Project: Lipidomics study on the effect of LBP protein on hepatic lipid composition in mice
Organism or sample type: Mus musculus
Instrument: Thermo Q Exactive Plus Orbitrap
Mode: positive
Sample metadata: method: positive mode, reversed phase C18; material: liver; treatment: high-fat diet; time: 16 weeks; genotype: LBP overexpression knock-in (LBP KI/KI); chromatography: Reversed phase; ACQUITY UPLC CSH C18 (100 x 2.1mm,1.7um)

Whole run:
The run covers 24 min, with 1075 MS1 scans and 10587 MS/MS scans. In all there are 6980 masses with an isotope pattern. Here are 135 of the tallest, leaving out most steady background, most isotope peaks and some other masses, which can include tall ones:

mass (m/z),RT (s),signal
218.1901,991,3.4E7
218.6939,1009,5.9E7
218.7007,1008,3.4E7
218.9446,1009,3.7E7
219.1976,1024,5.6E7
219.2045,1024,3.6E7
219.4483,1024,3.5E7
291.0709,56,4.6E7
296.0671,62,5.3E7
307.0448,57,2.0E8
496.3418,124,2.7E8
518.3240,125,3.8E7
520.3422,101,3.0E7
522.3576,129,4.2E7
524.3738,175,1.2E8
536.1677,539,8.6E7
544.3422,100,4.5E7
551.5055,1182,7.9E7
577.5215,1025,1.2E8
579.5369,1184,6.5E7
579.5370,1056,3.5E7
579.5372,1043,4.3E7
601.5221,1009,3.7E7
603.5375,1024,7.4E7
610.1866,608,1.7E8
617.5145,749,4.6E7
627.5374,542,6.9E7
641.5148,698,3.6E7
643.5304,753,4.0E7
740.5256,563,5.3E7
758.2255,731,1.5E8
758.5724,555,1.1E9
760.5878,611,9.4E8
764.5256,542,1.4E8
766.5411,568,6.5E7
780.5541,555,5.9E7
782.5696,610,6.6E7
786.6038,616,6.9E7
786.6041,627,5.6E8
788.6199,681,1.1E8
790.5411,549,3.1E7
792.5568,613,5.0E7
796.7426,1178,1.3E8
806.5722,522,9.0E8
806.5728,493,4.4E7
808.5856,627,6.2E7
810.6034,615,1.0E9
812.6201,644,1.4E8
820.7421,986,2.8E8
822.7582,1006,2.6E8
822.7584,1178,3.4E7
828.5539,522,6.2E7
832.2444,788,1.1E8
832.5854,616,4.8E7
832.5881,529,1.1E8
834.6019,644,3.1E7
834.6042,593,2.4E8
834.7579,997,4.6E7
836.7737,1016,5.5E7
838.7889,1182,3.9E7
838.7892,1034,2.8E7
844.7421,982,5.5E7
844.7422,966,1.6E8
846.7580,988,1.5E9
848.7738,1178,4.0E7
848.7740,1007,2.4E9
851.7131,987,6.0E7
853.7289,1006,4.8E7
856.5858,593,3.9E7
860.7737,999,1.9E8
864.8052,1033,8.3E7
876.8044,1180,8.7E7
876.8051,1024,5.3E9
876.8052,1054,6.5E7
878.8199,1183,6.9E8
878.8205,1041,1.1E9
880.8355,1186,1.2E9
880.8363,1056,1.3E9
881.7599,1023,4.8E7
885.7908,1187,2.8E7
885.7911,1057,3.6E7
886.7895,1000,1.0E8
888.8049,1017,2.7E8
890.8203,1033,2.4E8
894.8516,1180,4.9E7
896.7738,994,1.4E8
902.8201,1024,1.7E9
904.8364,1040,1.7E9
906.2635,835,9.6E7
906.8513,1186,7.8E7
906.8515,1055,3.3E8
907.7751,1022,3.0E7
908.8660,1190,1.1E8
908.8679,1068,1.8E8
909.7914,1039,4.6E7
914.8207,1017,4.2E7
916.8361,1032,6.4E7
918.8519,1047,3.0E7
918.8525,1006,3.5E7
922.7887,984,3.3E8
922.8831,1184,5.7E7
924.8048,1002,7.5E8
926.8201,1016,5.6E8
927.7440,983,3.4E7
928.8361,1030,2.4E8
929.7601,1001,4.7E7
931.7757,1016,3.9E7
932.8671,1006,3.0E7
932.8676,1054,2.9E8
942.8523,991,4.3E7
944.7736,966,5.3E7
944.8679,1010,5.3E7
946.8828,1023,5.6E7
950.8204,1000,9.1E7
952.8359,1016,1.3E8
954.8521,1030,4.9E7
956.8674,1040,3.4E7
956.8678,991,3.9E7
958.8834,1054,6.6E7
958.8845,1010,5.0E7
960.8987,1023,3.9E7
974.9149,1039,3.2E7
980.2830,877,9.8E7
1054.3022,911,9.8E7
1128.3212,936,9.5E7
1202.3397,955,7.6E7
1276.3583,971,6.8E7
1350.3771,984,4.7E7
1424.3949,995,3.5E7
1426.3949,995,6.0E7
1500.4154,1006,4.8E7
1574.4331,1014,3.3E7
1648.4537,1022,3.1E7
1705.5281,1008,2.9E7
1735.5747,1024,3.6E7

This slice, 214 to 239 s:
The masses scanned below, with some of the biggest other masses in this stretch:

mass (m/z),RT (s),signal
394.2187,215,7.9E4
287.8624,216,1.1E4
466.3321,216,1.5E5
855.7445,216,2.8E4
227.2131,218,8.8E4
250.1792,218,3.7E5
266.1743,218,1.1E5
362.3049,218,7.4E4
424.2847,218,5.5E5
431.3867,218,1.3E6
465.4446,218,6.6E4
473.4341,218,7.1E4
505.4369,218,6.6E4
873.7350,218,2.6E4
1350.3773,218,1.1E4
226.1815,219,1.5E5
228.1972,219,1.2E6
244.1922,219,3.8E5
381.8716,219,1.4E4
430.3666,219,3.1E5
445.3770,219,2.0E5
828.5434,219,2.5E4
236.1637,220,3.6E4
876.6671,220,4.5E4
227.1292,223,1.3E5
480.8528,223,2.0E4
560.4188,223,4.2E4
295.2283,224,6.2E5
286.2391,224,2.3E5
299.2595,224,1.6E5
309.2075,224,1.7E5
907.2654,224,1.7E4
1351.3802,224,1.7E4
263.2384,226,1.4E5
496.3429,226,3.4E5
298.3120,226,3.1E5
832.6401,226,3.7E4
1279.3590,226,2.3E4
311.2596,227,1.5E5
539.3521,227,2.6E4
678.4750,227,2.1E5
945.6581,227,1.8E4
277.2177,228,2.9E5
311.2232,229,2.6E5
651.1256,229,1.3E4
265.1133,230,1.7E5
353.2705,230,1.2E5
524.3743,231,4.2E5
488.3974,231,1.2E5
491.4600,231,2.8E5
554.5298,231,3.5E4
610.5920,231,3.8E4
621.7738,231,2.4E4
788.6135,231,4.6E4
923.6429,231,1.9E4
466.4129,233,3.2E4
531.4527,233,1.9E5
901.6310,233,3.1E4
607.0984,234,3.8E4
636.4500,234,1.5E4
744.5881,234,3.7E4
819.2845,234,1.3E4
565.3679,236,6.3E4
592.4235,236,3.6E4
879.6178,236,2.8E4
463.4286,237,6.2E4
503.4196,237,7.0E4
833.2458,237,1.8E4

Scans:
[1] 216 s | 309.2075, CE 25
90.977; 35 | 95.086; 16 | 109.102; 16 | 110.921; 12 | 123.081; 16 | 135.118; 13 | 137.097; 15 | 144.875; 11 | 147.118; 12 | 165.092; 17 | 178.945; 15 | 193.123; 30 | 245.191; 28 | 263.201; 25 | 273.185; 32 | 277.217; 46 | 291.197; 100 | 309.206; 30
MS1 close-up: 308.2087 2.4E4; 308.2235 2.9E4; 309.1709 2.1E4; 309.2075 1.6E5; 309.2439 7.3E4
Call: Composition C18H29O4+; not identified further. Confidence 0.98.
Peaks: 309.206 = C18H29O4+ precursor | 291.197 = C18H27O3+ (loss of H2O) | 245.191 = C17H25O+ (loss of CH2O2 + H2O) | 193.123 = C12H17O2+ | 165.092 = C10H13O2+ | 147.118 = C11H15+ | 137.097 = C9H13O+ | 135.118 = C10H15+ | 123.081 = C8H11O+ | 109.102 = C8H13+ | 95.086 = C7H11+

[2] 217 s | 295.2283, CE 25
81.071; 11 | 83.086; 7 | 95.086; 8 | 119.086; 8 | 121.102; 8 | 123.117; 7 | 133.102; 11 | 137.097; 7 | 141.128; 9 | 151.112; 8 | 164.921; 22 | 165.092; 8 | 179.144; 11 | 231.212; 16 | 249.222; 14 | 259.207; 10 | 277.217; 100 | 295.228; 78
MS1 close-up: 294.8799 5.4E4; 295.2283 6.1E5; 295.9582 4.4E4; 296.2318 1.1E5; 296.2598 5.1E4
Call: Composition C18H31O3+; not identified further.

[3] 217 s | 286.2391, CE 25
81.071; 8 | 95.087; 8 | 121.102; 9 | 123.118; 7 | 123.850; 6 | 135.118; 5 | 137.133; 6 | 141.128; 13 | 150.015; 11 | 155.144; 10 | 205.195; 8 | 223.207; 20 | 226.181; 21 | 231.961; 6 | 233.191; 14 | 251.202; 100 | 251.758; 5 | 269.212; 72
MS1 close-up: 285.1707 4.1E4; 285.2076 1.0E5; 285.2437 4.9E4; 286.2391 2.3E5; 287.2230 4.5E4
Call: Composition C16H32NO3+; not identified further. Confidence 1.00.
Peaks: 269.212 = C16H29O3+ (loss of NH3) | 251.202 = C16H27O2+ (loss of H2O + NH3) | 233.191 = C16H25O+ (loss of 2 H2O + NH3) | 226.181 = C13H24NO2+ (loss of C3H8O) | 223.207 = C15H27O+ (loss of CH5NO2) | 155.144 = C10H19O+ | 141.128 = C9H17O+ | 137.133 = C10H17+ | 135.118 = C10H15+ | 123.118 = C9H15+ | 121.102 = C9H13+ | 95.087 = C7H11+ | 81.071 = C6H9+

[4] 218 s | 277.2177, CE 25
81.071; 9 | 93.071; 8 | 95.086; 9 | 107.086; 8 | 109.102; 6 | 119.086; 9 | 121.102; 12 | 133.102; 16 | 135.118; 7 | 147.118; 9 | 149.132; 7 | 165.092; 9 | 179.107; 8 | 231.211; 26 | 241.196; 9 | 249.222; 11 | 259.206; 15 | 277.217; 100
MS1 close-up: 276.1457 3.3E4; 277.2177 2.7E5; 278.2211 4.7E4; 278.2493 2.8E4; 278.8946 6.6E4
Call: Composition C18H29O2+; not identified further. Confidence 1.00.
Peaks: 277.217 = C18H29O2+ precursor | 179.107 = C11H15O2+ (loss of C7H14) | 165.092 = C10H13O2+ | 147.118 = C11H15+ | 135.118 = C10H15+ | 133.102 = C10H13+ | 121.102 = C9H13+ | 119.086 = C9H11+ | 109.102 = C8H13+ | 107.086 = C8H11+ | 95.086 = C7H11+ | 93.071 = C7H9+ | 81.071 = C6H9+

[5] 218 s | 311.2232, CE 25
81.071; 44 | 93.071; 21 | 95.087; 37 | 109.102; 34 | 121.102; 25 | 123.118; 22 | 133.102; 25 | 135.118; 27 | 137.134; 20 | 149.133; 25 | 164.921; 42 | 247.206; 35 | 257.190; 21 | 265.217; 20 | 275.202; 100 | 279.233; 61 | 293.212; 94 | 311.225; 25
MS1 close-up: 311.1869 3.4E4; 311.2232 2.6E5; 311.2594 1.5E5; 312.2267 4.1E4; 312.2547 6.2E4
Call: Composition C18H31O4+; not identified further. Confidence 1.00.
Peaks: 311.225 = C18H31O4+ precursor | 275.202 = C18H27O2+ (loss of 2 H2O) | 149.133 = C11H17+ | 137.134 = C10H17+ | 135.118 = C10H15+ | 133.102 = C10H13+ | 123.118 = C9H15+ | 121.102 = C9H13+ | 109.102 = C8H13+ | 95.087 = C7H11+ | 93.071 = C7H9+ | 81.071 = C6H9+

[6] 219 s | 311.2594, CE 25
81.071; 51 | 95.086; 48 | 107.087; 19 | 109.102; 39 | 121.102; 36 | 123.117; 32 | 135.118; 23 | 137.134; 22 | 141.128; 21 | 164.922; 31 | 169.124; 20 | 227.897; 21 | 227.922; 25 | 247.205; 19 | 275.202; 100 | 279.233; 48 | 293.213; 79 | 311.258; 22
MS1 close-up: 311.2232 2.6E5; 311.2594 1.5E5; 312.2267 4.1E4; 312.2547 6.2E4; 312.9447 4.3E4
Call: Composition C19H35O3+; not identified further. Another ion of the same compound would help confirm this. Confidence 0.97. The spectrum may be mixed.
Peaks: 311.258 = C19H35O3+ precursor | 169.124 = C10H17O2+ | 141.128 = C9H17O+ | 137.134 = C10H17+ | 135.118 = C10H15+ | 123.117 = C9H15+ | 121.102 = C9H13+ | 109.102 = C8H13+ | 107.087 = C8H11+ | 95.086 = C7H11+ | 81.071 = C6H9+

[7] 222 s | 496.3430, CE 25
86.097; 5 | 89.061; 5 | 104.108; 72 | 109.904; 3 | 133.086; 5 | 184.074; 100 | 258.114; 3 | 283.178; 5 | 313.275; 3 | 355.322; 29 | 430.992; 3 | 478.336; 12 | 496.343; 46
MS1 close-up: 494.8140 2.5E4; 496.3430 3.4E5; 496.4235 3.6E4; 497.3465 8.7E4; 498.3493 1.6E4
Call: Composition C24H51NO7P+; not identified further. Confidence 1.00.
Peaks: 496.343 = C24H51NO7P+ precursor | 355.322 = C22H43O3+ | 184.074 = C5H15NO4P+ | 104.108 = C5H14NO+ | 86.097 = C5H12N+

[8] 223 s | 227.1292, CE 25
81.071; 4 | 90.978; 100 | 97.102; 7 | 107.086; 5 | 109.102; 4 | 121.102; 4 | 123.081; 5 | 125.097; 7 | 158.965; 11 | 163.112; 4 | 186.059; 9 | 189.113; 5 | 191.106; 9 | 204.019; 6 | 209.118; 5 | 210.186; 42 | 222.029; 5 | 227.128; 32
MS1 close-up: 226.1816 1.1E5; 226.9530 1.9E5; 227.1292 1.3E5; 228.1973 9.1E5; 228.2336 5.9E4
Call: Best ion formula, uncertain: C12H19O4+. May be an in-source fragment. Much of the strong signal is not assigned to this ion. The spectrum may be mixed.

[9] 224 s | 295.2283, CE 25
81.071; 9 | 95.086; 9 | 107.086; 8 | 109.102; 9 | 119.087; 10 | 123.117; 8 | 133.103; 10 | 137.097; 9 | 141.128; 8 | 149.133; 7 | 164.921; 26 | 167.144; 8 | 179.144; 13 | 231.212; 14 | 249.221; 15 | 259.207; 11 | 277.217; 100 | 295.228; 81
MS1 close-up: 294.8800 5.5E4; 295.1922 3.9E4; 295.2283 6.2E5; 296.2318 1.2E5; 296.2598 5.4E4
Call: Composition C18H31O3+; not identified further.

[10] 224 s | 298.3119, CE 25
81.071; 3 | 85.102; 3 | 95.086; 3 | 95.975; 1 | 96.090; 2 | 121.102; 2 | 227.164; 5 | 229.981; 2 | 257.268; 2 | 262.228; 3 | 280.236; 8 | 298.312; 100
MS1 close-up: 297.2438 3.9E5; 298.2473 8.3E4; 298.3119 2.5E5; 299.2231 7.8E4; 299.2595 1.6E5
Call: Composition C19H40NO+; not identified further. A better scan would help confirm this.

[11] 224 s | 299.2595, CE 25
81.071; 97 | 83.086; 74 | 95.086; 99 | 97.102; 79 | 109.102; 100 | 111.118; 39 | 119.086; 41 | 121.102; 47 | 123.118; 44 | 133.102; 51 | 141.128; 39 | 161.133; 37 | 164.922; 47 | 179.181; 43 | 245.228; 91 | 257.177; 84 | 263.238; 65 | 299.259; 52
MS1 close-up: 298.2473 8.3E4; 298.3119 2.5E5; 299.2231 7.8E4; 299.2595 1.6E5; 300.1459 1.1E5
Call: Likely formula C18H34O3 ([M+H]+, ion C18H35O3+). Confidence 0.77. The spectrum may be mixed.
Peaks: 299.259 = C18H35O3+ precursor | 263.238 = C18H31O+ (loss of 2 H2O) | 245.228 = C18H29+ (loss of 3 H2O) | 179.181 = C13H23+ | 161.133 = C12H17+ | 141.128 = C9H17O+ | 133.102 = C10H13+ | 123.118 = C9H15+ | 121.102 = C9H13+ | 119.086 = C9H11+ | 111.118 = C8H15+ | 109.102 = C8H13+ | 97.102 = C7H13+ | 95.086 = C7H11+ | 83.086 = C6H11+ | 81.071 = C6H9+
Possible structures for C18H34O3 [M+H]+ (probability): 0.11 FA 18:1+1O, CCCCCCCCC1OC1CCCCCCCC(=O)O | 0.05 10-Oxooctadecanoic acid, CCCCCCCCC(=O)CCCCCCCCC(=O)O | 0.04 12-Oxooctadecanoic acid, CCCCCCC(=O)CCCCCCCCCCC(=O)O | 0.80 something else

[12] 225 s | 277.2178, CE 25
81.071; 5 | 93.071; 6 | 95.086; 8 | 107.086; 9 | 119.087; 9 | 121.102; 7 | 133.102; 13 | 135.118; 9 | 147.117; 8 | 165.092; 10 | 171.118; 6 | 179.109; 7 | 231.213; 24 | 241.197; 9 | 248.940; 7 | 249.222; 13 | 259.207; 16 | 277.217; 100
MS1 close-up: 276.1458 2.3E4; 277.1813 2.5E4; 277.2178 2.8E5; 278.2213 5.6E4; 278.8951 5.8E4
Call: Composition C18H29O2+; not identified further. Confidence 1.00.
Peaks: 277.217 = C18H29O2+ precursor | 259.207 = C18H27O+ (loss of H2O) | 249.222 = C17H29O+ (loss of CO) | 241.197 = C18H25+ (loss of 2 H2O) | 231.213 = C17H27+ (loss of CH2O2) | 179.109 = C11H15O2+ (loss of C7H14) | 165.092 = C10H13O2+ | 147.117 = C11H15+ | 135.118 = C10H15+ | 133.102 = C10H13+ | 121.102 = C9H13+ | 119.087 = C9H11+ | 107.086 = C8H11+ | 95.086 = C7H11+ | 93.071 = C7H9+ | 81.071 = C6H9+

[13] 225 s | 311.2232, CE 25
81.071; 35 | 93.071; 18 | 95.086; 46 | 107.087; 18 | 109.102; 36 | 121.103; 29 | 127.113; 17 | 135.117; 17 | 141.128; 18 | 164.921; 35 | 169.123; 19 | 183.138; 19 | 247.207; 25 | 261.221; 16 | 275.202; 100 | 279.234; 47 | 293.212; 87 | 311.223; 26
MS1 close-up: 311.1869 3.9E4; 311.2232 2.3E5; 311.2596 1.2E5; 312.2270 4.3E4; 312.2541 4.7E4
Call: Composition C18H31O4+; not identified further. Confidence 1.00.
Peaks: 311.223 = C18H31O4+ precursor | 275.202 = C18H27O2+ (loss of 2 H2O) | 169.123 = C10H17O2+ | 141.128 = C9H17O+ | 135.117 = C10H15+ | 127.113 = C8H15O+ | 121.103 = C9H13+ | 109.102 = C8H13+ | 107.087 = C8H11+ | 95.086 = C7H11+ | 93.071 = C7H9+ | 81.071 = C6H9+

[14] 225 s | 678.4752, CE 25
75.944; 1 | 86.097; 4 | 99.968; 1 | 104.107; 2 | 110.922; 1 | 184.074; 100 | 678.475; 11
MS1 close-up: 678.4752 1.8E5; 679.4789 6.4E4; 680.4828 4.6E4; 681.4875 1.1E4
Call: Composition C35H69NO9P+; not identified further. Confidence 0.98. Likely class: Glycerophospholipids.
Peaks: 678.475 = C35H69NO9P+ precursor | 184.074 = C5H15NO4P+

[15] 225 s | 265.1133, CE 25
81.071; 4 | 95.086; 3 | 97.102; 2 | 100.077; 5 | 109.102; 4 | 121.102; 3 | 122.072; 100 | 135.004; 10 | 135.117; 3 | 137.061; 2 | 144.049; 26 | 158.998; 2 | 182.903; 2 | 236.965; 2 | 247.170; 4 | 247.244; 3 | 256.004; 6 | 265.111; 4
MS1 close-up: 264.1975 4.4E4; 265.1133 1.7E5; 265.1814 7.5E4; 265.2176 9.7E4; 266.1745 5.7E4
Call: Composition C12H17N4OS+; not identified further. Confidence 1.00. Likely class: Diazines.
Peaks: 265.111 = C12H17N4OS+ precursor | 144.049 = C6H10NOS+ | 122.072 = C6H8N3+ | 100.077 = C5H10NO+ | 81.071 = C6H9+

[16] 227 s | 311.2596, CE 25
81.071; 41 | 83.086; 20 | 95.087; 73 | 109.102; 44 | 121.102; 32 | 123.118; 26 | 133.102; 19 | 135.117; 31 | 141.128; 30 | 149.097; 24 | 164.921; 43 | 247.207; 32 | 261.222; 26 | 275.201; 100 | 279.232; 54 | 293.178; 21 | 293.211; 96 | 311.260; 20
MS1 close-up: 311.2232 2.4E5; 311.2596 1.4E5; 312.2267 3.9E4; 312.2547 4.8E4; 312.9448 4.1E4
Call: Composition C19H35O3+; not identified further. Another ion of the same compound would help confirm this. Confidence 0.98. The spectrum may be mixed.
Peaks: 311.260 = C19H35O3+ precursor | 247.207 = C17H27O+ | 149.097 = C10H13O+ | 141.128 = C9H17O+ | 135.117 = C10H15+ | 133.102 = C10H13+ | 123.118 = C9H15+ | 121.102 = C9H13+ | 109.102 = C8H13+ | 95.087 = C7H11+ | 83.086 = C6H11+ | 81.071 = C6H9+

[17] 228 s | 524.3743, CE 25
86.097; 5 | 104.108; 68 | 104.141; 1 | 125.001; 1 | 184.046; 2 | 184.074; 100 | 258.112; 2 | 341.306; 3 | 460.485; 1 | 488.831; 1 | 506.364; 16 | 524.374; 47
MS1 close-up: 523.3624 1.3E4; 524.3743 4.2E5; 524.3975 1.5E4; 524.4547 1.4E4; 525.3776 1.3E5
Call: LPC 18:0, C26H54NO7P, [M+H]+; lysophosphatidylcholine by its class-specific fragments. Branching and the place of the chain on the backbone are not determined.
Peaks: 524.374 = C26H55NO7P+ precursor | 506.364 = C26H53NO6P+ (loss of H2O) | 184.074 = C5H15NO4P+ | 104.108 = C5H14NO+ | 86.097 = C5H12N+

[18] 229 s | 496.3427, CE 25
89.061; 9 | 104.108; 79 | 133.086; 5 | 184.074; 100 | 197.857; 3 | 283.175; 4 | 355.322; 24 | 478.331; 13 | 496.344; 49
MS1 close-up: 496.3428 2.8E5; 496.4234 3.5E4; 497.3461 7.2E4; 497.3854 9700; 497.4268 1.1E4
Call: Composition C24H51NO7P+; not identified further. Confidence 1.00. Likely class: Glycerophospholipids.
Peaks: 496.344 = C24H51NO7P+ precursor | 184.074 = C5H15NO4P+ | 104.108 = C5H14NO+

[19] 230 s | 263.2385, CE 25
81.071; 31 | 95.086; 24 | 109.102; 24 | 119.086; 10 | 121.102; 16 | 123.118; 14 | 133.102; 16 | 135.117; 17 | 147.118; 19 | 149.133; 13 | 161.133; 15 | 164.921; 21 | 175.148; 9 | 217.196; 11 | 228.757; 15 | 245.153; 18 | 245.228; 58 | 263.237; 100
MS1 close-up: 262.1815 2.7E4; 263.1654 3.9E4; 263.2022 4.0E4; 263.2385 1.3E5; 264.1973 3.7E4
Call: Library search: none. Ranked ion formulas (unconfirmed): C18H31O+, score 0.94. If C18H31O+: fragments: 245.228 C18H29+, 217.196 C16H25+, 149.133 C11H17+, 147.118 C11H15+, 135.117 C10H15+, 133.102 C10H13+, 123.118 C9H15+, 121.102 C9H13+, 119.086 C9H11+, 109.102 C8H13+, 95.086 C7H11+, 81.071 C6H9+. Losses from the precursor: H2O to 245.228.

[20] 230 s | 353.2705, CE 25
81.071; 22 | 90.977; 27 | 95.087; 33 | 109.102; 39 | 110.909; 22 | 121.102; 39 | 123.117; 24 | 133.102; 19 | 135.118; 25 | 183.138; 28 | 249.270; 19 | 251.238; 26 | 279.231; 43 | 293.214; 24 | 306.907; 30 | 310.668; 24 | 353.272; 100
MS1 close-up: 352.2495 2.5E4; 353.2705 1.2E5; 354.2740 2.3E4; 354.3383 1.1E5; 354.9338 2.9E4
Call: Composition C21H37O4+; not identified further. Confidence 1.00.
Peaks: 353.272 = C21H37O4+ precursor | 293.214 = C18H29O3+ (loss of C3H8O) | 251.238 = C17H31O+ | 183.138 = C11H19O2+ | 135.118 = C10H15+ | 133.102 = C10H13+ | 123.117 = C9H15+ | 121.102 = C9H13+ | 109.102 = C8H13+ | 95.087 = C7H11+ | 81.071 = C6H9+

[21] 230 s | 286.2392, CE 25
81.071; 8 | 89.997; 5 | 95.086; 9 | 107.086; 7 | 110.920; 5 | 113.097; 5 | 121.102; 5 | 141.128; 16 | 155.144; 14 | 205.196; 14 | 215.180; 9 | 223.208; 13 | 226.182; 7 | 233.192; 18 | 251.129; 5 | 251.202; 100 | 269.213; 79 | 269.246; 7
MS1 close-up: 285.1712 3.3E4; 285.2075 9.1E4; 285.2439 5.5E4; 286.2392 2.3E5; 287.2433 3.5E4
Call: Likely formula C16H28O3 ([M+NH4]+, ion C16H32NO3+). Confidence 0.85.
Peaks: 269.213 = C16H29O3+ (loss of NH3) | 251.202 = C16H27O2+ (loss of H2O + NH3) | 233.192 = C16H25O+ (loss of 2 H2O + NH3) | 226.182 = C13H24NO2+ (loss of C3H8O) | 223.208 = C15H27O+ (loss of CH5NO2) | 205.196 = C15H25+ | 155.144 = C10H19O+ | 141.128 = C9H17O+ | 121.102 = C9H13+ | 113.097 = C7H13O+ | 107.086 = C8H11+ | 95.086 = C7H11+ | 81.071 = C6H9+

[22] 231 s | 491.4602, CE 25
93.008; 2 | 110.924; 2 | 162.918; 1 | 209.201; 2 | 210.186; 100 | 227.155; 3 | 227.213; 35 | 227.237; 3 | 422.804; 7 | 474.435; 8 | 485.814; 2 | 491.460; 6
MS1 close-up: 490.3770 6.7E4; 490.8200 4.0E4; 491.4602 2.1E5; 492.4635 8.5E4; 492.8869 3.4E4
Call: Likely formula C31H58N2O2 ([M+H]+, ion C31H59N2O2+). Confidence 0.74.
Peaks: 491.460 = C31H59N2O2+ precursor | 474.435 = C31H56NO2+ (loss of NH3) | 227.213 = C13H27N2O+ | 210.186 = C13H24NO+

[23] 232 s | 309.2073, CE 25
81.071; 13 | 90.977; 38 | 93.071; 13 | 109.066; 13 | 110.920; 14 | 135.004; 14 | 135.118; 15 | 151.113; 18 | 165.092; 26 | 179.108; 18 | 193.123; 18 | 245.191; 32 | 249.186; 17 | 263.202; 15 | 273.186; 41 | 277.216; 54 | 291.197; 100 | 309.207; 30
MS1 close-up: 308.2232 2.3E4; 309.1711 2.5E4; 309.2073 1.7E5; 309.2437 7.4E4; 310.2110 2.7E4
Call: Composition C18H29O4+; not identified further. Confidence 0.98.
Peaks: 309.207 = C18H29O4+ precursor | 291.197 = C18H27O3+ (loss of H2O) | 273.186 = C18H25O2+ (loss of 2 H2O) | 245.191 = C17H25O+ (loss of CH2O2 + H2O) | 193.123 = C12H17O2+ | 179.108 = C11H15O2+ | 165.092 = C10H13O2+ | 151.113 = C10H15O+ | 135.118 = C10H15+ | 109.066 = C7H9O+ | 93.071 = C7H9+ | 81.071 = C6H9+

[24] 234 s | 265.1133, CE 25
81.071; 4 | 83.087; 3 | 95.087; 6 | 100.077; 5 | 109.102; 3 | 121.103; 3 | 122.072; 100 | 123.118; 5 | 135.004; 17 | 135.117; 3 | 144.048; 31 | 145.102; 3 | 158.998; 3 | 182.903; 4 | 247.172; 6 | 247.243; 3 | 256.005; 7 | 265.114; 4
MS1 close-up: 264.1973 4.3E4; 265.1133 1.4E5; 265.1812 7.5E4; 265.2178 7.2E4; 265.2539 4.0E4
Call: Composition C12H17N4OS+; not identified further. Confidence 1.00.
Peaks: 265.114 = C12H17N4OS+ precursor | 144.048 = C6H10NOS+ | 123.118 = C9H15+ | 122.072 = C6H8N3+ | 100.077 = C5H10NO+ | 95.087 = C7H11+ | 81.071 = C6H9+

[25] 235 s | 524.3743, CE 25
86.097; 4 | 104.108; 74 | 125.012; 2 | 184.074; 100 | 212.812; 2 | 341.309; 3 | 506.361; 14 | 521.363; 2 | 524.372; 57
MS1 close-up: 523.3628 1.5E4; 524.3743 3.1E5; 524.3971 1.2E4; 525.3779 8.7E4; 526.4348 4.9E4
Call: Lipid: LPC 18:0 (C26H54NO7P, [M+H]+).
Peaks: 524.372 = C26H55NO7P+ precursor | 184.074 = C5H15NO4P+ | 104.108 = C5H14NO+ | 86.097 = C5H12N+

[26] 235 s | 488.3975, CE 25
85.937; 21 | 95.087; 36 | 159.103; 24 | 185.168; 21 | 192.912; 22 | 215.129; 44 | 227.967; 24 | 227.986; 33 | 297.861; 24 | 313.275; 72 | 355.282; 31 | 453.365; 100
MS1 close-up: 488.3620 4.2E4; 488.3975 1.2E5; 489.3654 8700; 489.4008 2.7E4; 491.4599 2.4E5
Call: Composition C27H54NO6+; not identified further. A better scan would help confirm this.

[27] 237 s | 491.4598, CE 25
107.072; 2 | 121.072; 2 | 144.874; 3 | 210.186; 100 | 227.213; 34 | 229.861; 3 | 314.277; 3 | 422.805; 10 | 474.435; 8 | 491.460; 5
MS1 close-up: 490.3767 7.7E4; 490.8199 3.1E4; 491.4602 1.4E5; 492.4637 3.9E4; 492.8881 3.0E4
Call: Likely formula C31H58N2O2 ([M+H]+, ion C31H59N2O2+). Confidence 0.74.
Peaks: 491.460 = C31H59N2O2+ precursor | 474.435 = C31H56NO2+ (loss of NH3) | 227.213 = C13H27N2O+ | 210.186 = C13H24NO+

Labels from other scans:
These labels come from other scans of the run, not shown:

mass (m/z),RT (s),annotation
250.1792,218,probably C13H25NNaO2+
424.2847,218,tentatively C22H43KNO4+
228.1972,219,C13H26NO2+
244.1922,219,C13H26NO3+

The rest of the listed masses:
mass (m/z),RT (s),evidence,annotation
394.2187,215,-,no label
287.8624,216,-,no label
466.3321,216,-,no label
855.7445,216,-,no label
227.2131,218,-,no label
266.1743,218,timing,probably [M+Na]+ of the molecule that gives 244.1922 (C13H25NO3)
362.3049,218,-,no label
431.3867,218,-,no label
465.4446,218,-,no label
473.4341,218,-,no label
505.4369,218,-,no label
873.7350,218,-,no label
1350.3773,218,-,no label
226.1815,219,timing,probably [M+H-H2O]+ of the molecule that gives 244.1922 (C13H25NO3)
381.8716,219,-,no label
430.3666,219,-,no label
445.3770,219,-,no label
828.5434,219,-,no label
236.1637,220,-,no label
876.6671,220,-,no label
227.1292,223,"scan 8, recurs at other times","tentatively C12H19O4+ (the spectrum may be mixed) (perhaps background, or a peak's tail)"
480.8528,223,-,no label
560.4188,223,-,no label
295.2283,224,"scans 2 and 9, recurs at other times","probably C18H31O3+ (perhaps background, or a peak's tail)"
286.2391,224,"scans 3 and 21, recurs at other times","probably C16H28O3 [M+NH4]+ (perhaps background, or a peak's tail)"
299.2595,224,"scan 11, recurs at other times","probably C18H34O3 [M+H]+ (the spectrum may be mixed) (perhaps background, or a peak's tail)"
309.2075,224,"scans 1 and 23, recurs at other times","C18H29O4+ (perhaps background, or a peak's tail)"
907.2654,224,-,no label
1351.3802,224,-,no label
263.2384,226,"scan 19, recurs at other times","no label (perhaps background, or a peak's tail)"
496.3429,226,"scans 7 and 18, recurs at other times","C24H51NO7P+ (perhaps background, or a peak's tail)"
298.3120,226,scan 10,probably C19H40NO+
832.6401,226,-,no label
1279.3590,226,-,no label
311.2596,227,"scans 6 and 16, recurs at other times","probably C19H35O3+ (the spectrum may be mixed) (perhaps background, or a peak's tail)"
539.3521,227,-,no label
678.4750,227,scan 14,C35H69NO9P+
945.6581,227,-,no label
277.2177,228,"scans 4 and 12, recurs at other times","C18H29O2+ (perhaps background, or a peak's tail)"
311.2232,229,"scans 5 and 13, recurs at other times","C18H31O4+ (perhaps background, or a peak's tail)"
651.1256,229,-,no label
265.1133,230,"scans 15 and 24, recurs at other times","C12H17N4OS+ (perhaps background, or a peak's tail)"
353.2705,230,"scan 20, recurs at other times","C21H37O4+ (perhaps background, or a peak's tail)"
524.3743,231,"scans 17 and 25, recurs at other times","LPC 18:0, C26H54NO7P [M+H]+ (perhaps background, or a peak's tail)"
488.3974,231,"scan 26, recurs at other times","probably C27H54NO6+ (perhaps background, or a peak's tail)"
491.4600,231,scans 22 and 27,probably C31H58N2O2 [M+H]+
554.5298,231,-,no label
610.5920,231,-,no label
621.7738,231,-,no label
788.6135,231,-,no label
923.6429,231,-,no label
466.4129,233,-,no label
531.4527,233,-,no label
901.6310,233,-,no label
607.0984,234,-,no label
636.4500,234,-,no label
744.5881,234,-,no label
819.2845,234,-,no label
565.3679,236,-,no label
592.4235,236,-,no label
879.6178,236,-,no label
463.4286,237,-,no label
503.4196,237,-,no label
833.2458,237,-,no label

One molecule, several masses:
- At 219 s, 3 masses probably come from one molecule, C13H25NO3: 244.1922 [M+H]+, 266.1743 [M+Na]+ and 226.1815 [M+H-H2O]+.